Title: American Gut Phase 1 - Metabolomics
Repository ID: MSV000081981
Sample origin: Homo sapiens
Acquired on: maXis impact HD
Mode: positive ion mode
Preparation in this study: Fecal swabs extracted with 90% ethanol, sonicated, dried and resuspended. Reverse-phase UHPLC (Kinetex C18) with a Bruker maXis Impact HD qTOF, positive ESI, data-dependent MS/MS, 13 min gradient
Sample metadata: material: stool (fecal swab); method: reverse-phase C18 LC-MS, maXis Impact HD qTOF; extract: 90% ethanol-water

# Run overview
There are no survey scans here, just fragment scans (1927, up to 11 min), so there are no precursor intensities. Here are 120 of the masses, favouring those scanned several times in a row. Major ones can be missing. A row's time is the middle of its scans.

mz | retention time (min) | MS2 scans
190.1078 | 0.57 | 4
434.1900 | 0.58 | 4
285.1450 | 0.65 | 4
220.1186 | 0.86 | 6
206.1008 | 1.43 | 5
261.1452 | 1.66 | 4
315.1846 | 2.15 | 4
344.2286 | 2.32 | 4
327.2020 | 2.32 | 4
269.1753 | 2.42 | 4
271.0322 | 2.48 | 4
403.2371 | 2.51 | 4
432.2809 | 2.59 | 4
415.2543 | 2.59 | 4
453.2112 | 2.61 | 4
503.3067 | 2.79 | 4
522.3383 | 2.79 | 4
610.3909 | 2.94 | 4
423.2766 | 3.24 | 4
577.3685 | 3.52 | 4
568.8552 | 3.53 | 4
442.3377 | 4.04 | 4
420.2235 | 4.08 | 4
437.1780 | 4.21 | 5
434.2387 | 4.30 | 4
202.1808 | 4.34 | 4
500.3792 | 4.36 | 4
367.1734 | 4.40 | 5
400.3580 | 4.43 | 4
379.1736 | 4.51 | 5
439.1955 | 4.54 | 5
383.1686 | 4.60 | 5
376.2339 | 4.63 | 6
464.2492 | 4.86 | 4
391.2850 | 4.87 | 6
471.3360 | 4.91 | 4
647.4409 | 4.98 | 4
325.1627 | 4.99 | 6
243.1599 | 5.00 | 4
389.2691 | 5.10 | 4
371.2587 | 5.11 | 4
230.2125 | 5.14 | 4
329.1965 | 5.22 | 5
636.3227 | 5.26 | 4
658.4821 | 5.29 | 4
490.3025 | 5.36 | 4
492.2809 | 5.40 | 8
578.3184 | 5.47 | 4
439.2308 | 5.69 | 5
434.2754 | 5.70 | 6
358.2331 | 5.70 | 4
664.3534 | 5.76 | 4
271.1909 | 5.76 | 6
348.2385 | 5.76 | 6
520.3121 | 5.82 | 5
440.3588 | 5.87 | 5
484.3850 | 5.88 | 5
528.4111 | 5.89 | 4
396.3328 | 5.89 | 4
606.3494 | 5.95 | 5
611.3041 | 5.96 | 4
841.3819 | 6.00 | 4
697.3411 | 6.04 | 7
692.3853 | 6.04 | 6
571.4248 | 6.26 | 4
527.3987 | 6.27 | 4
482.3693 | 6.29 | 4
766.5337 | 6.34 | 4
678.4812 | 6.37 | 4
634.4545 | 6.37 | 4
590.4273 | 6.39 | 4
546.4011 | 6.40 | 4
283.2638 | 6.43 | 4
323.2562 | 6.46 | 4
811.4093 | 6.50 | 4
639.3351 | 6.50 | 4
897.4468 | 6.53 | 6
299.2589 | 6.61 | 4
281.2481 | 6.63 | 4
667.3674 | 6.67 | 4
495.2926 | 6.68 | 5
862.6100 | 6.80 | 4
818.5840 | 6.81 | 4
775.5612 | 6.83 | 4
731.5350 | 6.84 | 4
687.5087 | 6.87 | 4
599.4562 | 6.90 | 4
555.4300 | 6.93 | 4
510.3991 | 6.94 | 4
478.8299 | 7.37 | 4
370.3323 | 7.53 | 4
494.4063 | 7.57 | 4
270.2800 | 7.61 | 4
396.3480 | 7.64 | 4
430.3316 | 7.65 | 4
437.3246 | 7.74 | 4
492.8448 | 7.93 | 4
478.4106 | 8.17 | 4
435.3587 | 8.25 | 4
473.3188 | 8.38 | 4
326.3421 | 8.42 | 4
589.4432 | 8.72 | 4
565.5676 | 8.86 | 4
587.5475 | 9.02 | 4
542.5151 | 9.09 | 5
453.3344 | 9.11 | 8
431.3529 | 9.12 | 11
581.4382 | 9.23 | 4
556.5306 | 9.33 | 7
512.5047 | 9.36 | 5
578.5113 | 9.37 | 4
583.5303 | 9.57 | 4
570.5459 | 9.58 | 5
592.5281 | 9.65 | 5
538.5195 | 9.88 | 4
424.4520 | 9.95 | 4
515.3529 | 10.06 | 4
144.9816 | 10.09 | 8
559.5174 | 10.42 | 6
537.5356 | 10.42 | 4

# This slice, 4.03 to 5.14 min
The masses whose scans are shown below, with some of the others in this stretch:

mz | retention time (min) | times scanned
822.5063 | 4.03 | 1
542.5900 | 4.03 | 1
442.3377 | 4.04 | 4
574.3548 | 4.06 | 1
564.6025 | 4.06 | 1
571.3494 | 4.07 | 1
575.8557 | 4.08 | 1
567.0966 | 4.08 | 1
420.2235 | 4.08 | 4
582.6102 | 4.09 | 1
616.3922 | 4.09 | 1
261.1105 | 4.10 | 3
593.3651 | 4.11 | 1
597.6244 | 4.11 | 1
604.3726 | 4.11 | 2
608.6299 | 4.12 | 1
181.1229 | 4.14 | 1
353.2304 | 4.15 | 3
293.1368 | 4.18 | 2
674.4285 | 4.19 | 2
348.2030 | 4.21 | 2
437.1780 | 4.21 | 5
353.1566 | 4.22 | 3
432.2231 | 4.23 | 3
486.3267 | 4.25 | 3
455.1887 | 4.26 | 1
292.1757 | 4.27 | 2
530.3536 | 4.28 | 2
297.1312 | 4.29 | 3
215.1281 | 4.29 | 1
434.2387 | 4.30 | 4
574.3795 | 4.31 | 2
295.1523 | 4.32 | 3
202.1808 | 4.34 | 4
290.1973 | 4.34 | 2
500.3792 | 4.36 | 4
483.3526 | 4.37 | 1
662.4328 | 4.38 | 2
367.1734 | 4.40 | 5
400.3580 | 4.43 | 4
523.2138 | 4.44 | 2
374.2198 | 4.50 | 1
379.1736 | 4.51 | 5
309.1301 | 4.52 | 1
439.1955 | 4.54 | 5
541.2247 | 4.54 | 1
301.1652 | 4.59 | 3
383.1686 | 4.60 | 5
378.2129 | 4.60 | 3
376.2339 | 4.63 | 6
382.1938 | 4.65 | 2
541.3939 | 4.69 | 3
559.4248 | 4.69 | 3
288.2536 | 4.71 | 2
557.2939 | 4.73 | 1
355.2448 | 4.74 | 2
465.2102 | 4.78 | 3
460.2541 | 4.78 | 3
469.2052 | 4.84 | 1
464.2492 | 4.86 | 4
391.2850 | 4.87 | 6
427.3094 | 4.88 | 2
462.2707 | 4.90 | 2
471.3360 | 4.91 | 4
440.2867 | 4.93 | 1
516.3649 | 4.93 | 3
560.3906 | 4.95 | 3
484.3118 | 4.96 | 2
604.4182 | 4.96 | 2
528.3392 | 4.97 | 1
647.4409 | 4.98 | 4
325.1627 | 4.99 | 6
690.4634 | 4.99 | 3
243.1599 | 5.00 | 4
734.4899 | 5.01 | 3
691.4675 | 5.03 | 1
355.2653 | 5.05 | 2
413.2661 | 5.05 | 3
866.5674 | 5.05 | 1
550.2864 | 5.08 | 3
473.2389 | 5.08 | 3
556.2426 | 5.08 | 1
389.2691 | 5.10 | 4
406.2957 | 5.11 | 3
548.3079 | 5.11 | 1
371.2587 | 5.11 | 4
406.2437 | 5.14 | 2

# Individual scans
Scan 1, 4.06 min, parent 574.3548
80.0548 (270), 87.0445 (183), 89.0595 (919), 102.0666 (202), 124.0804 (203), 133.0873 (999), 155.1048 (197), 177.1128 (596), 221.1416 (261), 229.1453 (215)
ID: Fragments with one fitting formula: 89.0595 C4H9O2+, 87.0445 C4H7O2+. Formula: undetermined. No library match.

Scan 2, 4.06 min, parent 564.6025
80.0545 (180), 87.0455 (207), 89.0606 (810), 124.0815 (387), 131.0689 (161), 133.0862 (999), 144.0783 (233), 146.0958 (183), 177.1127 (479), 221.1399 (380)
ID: Fragments with one fitting formula: 146.0958 C10H12N+. Formula: undetermined. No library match.

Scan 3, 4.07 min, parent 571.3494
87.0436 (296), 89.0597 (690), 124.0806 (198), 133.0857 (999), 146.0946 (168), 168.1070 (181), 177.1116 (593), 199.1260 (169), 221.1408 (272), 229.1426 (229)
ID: Best ion formula, uncertain: C30H51O10+. A better scan would help confirm this.
Peaks: 87.0436 C4H7O2+; 89.0597 C4H9O2+; 229.1426 C12H21O4+
Structure candidates for C30H50O10 [M+H]+, most likely first: CC(CCC(=O)O)C1CCC2C3C(O)CC4CC(OC5OC(CO)C(O)C(O)C5O)CCC4(C)C3CC(O)C12C 19%; other 81%

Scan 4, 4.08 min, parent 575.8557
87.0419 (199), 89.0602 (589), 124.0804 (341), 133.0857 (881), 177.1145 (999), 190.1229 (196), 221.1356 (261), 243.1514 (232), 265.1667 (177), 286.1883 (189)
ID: Fragments with one fitting formula: 89.0602 C4H9O2+. Formula: undetermined. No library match.

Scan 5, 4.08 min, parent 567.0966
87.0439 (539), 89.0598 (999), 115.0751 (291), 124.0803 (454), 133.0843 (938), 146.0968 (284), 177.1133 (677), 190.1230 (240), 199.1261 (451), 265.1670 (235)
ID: Fragments with one fitting formula: 146.0968 C10H12N+, 89.0598 C4H9O2+, 87.0439 C4H7O2+. Formula: undetermined. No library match.

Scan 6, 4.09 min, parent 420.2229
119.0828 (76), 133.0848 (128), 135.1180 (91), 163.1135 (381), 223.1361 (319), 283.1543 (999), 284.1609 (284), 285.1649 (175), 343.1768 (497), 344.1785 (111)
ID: Best ion formula, uncertain: C19H34NO9+.
Peaks: 223.1361 C16H17N+•; 283.1543 C15H23O5+; 284.1609 C15H24O5+•

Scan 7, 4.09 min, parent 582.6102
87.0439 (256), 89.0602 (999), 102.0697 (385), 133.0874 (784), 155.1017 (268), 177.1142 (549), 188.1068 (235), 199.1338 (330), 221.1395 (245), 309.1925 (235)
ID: Fragments with one fitting formula: 89.0602 C4H9O2+, 87.0439 C4H7O2+. Formula: undetermined. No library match.

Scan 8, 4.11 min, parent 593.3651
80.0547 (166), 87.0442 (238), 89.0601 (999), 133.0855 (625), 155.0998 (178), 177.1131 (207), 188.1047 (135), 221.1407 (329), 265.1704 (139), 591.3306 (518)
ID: Best ion formula, uncertain: C33H53O9+. A better scan would help confirm this.
Peaks: 87.0442 C4H7O2+

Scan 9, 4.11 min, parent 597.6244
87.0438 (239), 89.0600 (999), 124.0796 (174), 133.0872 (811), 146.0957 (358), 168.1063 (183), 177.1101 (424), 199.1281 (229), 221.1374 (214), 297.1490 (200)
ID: Fragments with one fitting formula: 146.0957 C10H12N+, 89.0600 C4H9O2+, 87.0438 C4H7O2+. Formula: undetermined. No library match.

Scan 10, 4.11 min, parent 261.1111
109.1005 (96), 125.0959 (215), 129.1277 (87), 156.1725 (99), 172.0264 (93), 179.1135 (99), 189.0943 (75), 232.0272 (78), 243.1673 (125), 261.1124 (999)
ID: Fragments with one fitting formula: 109.1005 C8H13+. Formula: undetermined. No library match.

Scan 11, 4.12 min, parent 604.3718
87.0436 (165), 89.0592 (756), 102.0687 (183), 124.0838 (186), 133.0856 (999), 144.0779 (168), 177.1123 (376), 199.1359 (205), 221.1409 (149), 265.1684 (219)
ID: Fragments with one fitting formula: 89.0592 C4H9O2+, 87.0436 C4H7O2+. Formula: undetermined. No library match.

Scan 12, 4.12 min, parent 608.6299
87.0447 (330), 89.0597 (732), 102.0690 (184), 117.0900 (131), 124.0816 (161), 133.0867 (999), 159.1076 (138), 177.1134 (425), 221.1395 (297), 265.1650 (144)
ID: Fragments with one fitting formula: 89.0597 C4H9O2+, 87.0447 C4H7O2+. Formula: undetermined. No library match.

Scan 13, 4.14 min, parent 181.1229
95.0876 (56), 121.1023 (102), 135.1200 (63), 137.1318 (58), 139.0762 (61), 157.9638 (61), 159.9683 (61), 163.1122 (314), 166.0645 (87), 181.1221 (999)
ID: Tentatively Dihydroactinidiolide, CC1(C)CCCC2(C)OC(=O)C=C12 (C11H16O2, [M+H]+).

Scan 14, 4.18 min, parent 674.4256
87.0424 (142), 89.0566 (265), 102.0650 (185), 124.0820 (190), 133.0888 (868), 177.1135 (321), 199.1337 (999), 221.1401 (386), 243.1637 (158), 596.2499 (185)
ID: Fragments with one fitting formula: 102.0650 C3H8N3O+. Formula: undetermined. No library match.

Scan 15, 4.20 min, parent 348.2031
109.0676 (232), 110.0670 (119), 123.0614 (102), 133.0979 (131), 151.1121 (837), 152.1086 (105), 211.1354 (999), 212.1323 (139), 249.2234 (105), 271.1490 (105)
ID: Ion formula C16H30NO7+; adduct and structure open. A better scan would help confirm this.
Peaks: 151.1121 C10H15O+; 211.1354 C15H17N+•

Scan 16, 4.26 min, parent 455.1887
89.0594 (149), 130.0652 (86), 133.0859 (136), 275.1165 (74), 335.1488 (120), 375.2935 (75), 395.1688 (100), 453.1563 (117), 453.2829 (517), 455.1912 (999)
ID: Precursor loses C2H4O2 to 395.1688. Fragments with one fitting formula: 130.0652 C9H8N+, 89.0594 C4H9O2+. Formula: undetermined. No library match.

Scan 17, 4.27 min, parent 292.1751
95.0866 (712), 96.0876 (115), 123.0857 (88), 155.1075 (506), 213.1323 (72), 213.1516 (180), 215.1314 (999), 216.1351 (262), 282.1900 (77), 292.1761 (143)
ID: Best ion formula, uncertain: C13H26NO6+. A better scan would help confirm this.

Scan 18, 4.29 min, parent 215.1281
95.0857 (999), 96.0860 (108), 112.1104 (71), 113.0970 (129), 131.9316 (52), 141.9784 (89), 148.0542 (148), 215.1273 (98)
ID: Ion C11H19O4+, likely [M+H]+ of C11H18O4; structure open. A better scan would help confirm this.
Peaks: 95.0857 C7H11+; 215.1273 C11H19O4+ precursor
Structure candidates for C11H18O4 [M+H]+, most likely first: [2-(acetyloxymethyl)cyclopentyl]methyl acetate, CC(=O)OCC1CCCC1COC(C)=O 9%; [1-(acetyloxymethyl)cyclopentyl]methyl acetate, CC(=O)OCC1(COC(C)=O)CCCC1 5%; [(1R,2R)-2-acetyloxycycloheptyl] acetate, CC(=O)OC1CCCCCC1OC(C)=O 3%; other 83%

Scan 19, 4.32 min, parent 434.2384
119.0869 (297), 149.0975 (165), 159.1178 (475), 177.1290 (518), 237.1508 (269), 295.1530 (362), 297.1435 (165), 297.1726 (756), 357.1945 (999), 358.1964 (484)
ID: Ion formula C20H36NO9+; adduct and structure open. A better scan would help confirm this.

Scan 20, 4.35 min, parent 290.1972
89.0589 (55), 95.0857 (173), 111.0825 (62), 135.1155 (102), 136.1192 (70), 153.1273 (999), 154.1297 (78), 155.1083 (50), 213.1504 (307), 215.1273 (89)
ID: Best ion formula, uncertain: C14H28NO5+. Another ion of the same compound would help confirm this.
Peaks: 89.0589 C4H9O2+; 95.0857 C7H11+; 153.1273 C10H17O+; 215.1273 C11H19O4+

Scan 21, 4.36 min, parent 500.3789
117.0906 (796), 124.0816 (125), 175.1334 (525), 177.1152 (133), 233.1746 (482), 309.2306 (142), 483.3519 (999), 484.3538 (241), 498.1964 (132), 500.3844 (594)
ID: Precursor loses NH3 to 483.3519. Ranked ion formulas (unconfirmed): C28H51N3NaO3+ 0.14. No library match.

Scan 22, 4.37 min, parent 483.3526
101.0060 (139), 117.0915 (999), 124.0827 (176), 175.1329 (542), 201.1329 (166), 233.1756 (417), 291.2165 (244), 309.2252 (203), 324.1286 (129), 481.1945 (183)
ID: Tentatively PPG (8), CC(O)COC(C)COC(C)COC(C)COC(C)COC(C)COC(C)COC(C)CO (C24H50O9, [M+H]+).

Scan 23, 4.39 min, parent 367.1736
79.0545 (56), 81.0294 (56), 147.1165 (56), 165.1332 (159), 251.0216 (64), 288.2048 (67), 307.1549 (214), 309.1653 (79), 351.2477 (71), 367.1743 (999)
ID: Best ion formula, uncertain: C17H28NaO7+. A better scan would help confirm this.

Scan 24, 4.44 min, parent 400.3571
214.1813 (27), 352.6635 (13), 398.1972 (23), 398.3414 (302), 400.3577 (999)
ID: Ion formula C27H46NO+; adduct and structure open. A better scan would help confirm this.

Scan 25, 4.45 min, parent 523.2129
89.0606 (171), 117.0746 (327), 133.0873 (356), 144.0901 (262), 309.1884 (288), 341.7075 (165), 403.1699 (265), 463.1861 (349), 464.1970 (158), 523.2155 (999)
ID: Best ion formula, uncertain: C24H36NaO11+. A better scan would help confirm this.

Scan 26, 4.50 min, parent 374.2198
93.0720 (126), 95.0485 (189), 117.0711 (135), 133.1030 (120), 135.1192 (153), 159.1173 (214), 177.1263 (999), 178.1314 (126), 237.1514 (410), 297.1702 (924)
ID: Ion formula C18H32NO7+; adduct and structure open. A better scan would help confirm this.
Peaks: 95.0485 C6H7O+; 159.1173 C12H15+; 177.1263 C12H17O+; 237.1514 C17H19N+•; 297.1702 C16H25O5+

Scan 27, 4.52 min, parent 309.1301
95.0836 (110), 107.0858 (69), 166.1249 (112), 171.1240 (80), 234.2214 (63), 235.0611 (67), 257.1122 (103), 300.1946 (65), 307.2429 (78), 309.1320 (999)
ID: Best ion formula, uncertain: C14H22NaO6+. A better scan would help confirm this.

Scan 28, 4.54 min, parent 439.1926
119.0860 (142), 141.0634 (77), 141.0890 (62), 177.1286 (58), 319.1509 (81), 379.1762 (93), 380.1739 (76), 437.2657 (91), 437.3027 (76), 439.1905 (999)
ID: Best ion formula, uncertain: C20H32NaO9+. A better scan would help confirm this.

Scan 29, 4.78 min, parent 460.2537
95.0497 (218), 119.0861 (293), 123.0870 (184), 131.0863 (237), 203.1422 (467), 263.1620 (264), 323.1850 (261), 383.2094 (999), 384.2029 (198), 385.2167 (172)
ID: Best ion formula, uncertain: C22H38NO9+.

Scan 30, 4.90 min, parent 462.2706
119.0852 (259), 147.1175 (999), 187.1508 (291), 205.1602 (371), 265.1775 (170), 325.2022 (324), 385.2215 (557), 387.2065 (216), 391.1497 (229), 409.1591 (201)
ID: Fragments with one fitting formula: 147.1175 C11H15+, 119.0852 C9H11+. Formula: undetermined. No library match.

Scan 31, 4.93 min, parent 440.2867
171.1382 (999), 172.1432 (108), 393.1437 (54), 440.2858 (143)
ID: Ion C20H42NO9+, likely [M+NH4]+ of C20H38O9; structure open. A better scan would help confirm this.
Peaks: 171.1382 C10H19O2+; 440.2858 C20H42NO9+ precursor
Structure candidates for C20H38O9 [M+NH4]+, most likely first: CCCCCCCC(=O)OCCOCCOCCOCCOCCOCC(=O)O 10%; other 90%

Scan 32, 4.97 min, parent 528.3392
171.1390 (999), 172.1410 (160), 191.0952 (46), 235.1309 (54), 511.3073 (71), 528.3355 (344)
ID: Best ion formula, uncertain: C24H50NO11+. A better scan would help confirm this.

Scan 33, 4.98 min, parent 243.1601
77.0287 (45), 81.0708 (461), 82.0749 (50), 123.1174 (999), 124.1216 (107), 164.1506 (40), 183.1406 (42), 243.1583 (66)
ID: Ion C13H23O4+, likely [M+H]+ of C13H22O4; structure open. A better scan would help confirm this.
Peaks: 123.1174 C9H15+; 243.1583 C13H23O4+ precursor

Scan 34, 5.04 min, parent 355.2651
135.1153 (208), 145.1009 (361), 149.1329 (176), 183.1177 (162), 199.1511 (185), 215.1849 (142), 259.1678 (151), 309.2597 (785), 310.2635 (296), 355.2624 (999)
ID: Best ion formula, uncertain: C24H35O2+. A better scan would help confirm this.

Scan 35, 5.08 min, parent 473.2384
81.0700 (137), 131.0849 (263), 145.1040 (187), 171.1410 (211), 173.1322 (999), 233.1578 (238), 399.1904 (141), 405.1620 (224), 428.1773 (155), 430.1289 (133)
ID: Best ion formula, uncertain: C23H37O10+. A better scan would help confirm this. Some main peaks are unassigned, so the spectrum may be mixed.

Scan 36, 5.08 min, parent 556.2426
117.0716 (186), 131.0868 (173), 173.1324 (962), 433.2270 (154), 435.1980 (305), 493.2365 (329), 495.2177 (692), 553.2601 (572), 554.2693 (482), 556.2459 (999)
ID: Fragments with one fitting formula: 173.1324 C13H17+. Formula: undetermined. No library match.

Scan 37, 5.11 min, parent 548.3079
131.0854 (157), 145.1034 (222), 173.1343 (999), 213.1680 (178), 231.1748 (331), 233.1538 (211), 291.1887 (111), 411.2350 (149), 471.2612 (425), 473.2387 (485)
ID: Best ion formula, uncertain: C26H46NO11+. A better scan would help confirm this.

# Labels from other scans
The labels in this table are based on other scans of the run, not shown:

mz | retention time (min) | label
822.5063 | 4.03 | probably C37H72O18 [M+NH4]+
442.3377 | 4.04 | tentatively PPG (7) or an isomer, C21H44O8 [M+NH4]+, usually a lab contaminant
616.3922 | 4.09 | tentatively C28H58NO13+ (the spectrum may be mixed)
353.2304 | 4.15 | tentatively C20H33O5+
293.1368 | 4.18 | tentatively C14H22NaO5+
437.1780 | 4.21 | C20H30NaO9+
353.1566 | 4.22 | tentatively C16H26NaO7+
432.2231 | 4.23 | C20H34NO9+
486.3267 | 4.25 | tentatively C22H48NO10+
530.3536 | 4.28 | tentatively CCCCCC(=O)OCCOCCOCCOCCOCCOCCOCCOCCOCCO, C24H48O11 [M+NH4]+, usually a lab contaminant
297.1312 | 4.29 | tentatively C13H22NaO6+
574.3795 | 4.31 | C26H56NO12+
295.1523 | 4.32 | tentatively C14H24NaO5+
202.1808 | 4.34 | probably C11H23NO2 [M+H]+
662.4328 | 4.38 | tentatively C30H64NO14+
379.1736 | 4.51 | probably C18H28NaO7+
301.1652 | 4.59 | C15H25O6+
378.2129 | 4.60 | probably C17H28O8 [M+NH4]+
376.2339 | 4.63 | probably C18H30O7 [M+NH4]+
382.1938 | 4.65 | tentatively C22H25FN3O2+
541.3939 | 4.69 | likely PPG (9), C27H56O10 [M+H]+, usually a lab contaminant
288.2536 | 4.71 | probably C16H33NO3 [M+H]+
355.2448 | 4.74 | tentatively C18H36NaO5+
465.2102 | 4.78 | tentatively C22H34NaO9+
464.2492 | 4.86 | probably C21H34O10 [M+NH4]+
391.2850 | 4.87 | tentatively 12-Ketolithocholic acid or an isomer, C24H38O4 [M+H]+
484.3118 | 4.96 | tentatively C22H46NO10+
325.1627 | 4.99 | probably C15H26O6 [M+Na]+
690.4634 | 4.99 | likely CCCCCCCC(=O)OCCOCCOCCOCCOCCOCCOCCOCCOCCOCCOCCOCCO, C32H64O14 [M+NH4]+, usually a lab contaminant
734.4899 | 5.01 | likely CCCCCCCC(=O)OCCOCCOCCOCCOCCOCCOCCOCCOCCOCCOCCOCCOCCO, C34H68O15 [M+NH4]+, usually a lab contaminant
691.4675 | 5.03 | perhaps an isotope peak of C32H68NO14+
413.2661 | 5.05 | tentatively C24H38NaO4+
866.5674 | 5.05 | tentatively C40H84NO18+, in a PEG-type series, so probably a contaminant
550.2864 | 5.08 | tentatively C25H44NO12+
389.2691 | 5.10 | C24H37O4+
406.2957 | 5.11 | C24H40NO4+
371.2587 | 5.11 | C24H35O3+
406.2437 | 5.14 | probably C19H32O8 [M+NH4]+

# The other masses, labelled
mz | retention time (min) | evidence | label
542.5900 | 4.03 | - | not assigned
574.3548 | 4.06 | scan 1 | not assigned
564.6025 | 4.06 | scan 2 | not assigned
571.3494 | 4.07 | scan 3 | tentatively C30H51O10+
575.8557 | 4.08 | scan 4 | not assigned
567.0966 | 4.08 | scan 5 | not assigned
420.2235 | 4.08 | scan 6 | tentatively C19H34NO9+
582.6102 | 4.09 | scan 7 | not assigned
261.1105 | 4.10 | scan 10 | not assigned
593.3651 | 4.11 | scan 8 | tentatively C33H53O9+
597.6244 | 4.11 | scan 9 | not assigned
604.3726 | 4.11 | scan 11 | not assigned
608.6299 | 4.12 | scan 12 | not assigned
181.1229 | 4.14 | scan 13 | tentatively Dihydroactinidiolide, C11H16O2 [M+H]+
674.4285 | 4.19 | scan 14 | not assigned
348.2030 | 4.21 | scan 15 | probably C16H30NO7+
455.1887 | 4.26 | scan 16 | not assigned
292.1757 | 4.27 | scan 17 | tentatively C13H26NO6+
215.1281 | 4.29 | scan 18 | probably C11H18O4 [M+H]+
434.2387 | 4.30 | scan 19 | probably C20H36NO9+
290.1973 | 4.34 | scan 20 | tentatively C14H28NO5+
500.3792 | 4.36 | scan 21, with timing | probably [M+NH4]+ of the molecule that gives 483.3526 (tentatively PPG (8)), usually a lab contaminant
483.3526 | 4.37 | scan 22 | tentatively PPG (8), C24H50O9 [M+H]+, usually a lab contaminant
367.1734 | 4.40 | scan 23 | tentatively C17H28NaO7+
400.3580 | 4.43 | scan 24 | probably C27H46NO+
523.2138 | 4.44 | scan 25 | tentatively C24H36NaO11+
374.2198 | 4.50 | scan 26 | probably C18H32NO7+
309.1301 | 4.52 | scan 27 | tentatively C14H22NaO6+
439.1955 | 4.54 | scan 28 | tentatively C20H32NaO9+
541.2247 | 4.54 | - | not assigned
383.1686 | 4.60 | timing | probably [M+Na]+ of the molecule that gives 378.2129 (C17H28O8)
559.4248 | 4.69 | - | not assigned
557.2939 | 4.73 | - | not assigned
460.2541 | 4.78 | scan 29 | tentatively C22H38NO9+
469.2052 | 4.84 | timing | probably [M+Na]+ of the molecule that gives 464.2492 (C21H34O10)
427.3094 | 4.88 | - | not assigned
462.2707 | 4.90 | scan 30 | not assigned
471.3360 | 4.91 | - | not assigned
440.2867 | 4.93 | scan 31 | probably C20H38O9 [M+NH4]+
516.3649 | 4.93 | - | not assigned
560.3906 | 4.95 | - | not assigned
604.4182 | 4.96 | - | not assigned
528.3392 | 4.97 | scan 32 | tentatively C24H50NO11+
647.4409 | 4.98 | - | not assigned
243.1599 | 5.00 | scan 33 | probably C13H22O4 [M+H]+
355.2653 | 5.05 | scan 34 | tentatively C24H35O2+
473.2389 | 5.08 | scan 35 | tentatively C23H37O10+ (the spectrum may be mixed)
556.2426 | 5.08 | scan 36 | not assigned
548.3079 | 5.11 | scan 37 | tentatively C26H46NO11+

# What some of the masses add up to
- At 4.37 min, 2 masses probably come from one molecule, tentatively PPG (8) (C24H50O9), usually a lab contaminant: 483.3526 [M+H]+ and 500.3792 [M+NH4]+.
- At 4.60 min, 2 masses probably come from one molecule, C17H28O8: 378.2129 [M+NH4]+ and 383.1686 [M+Na]+.
- At 4.86 min, 2 masses probably come from one molecule, C21H34O10: 464.2492 [M+NH4]+ and 469.2052 [M+Na]+.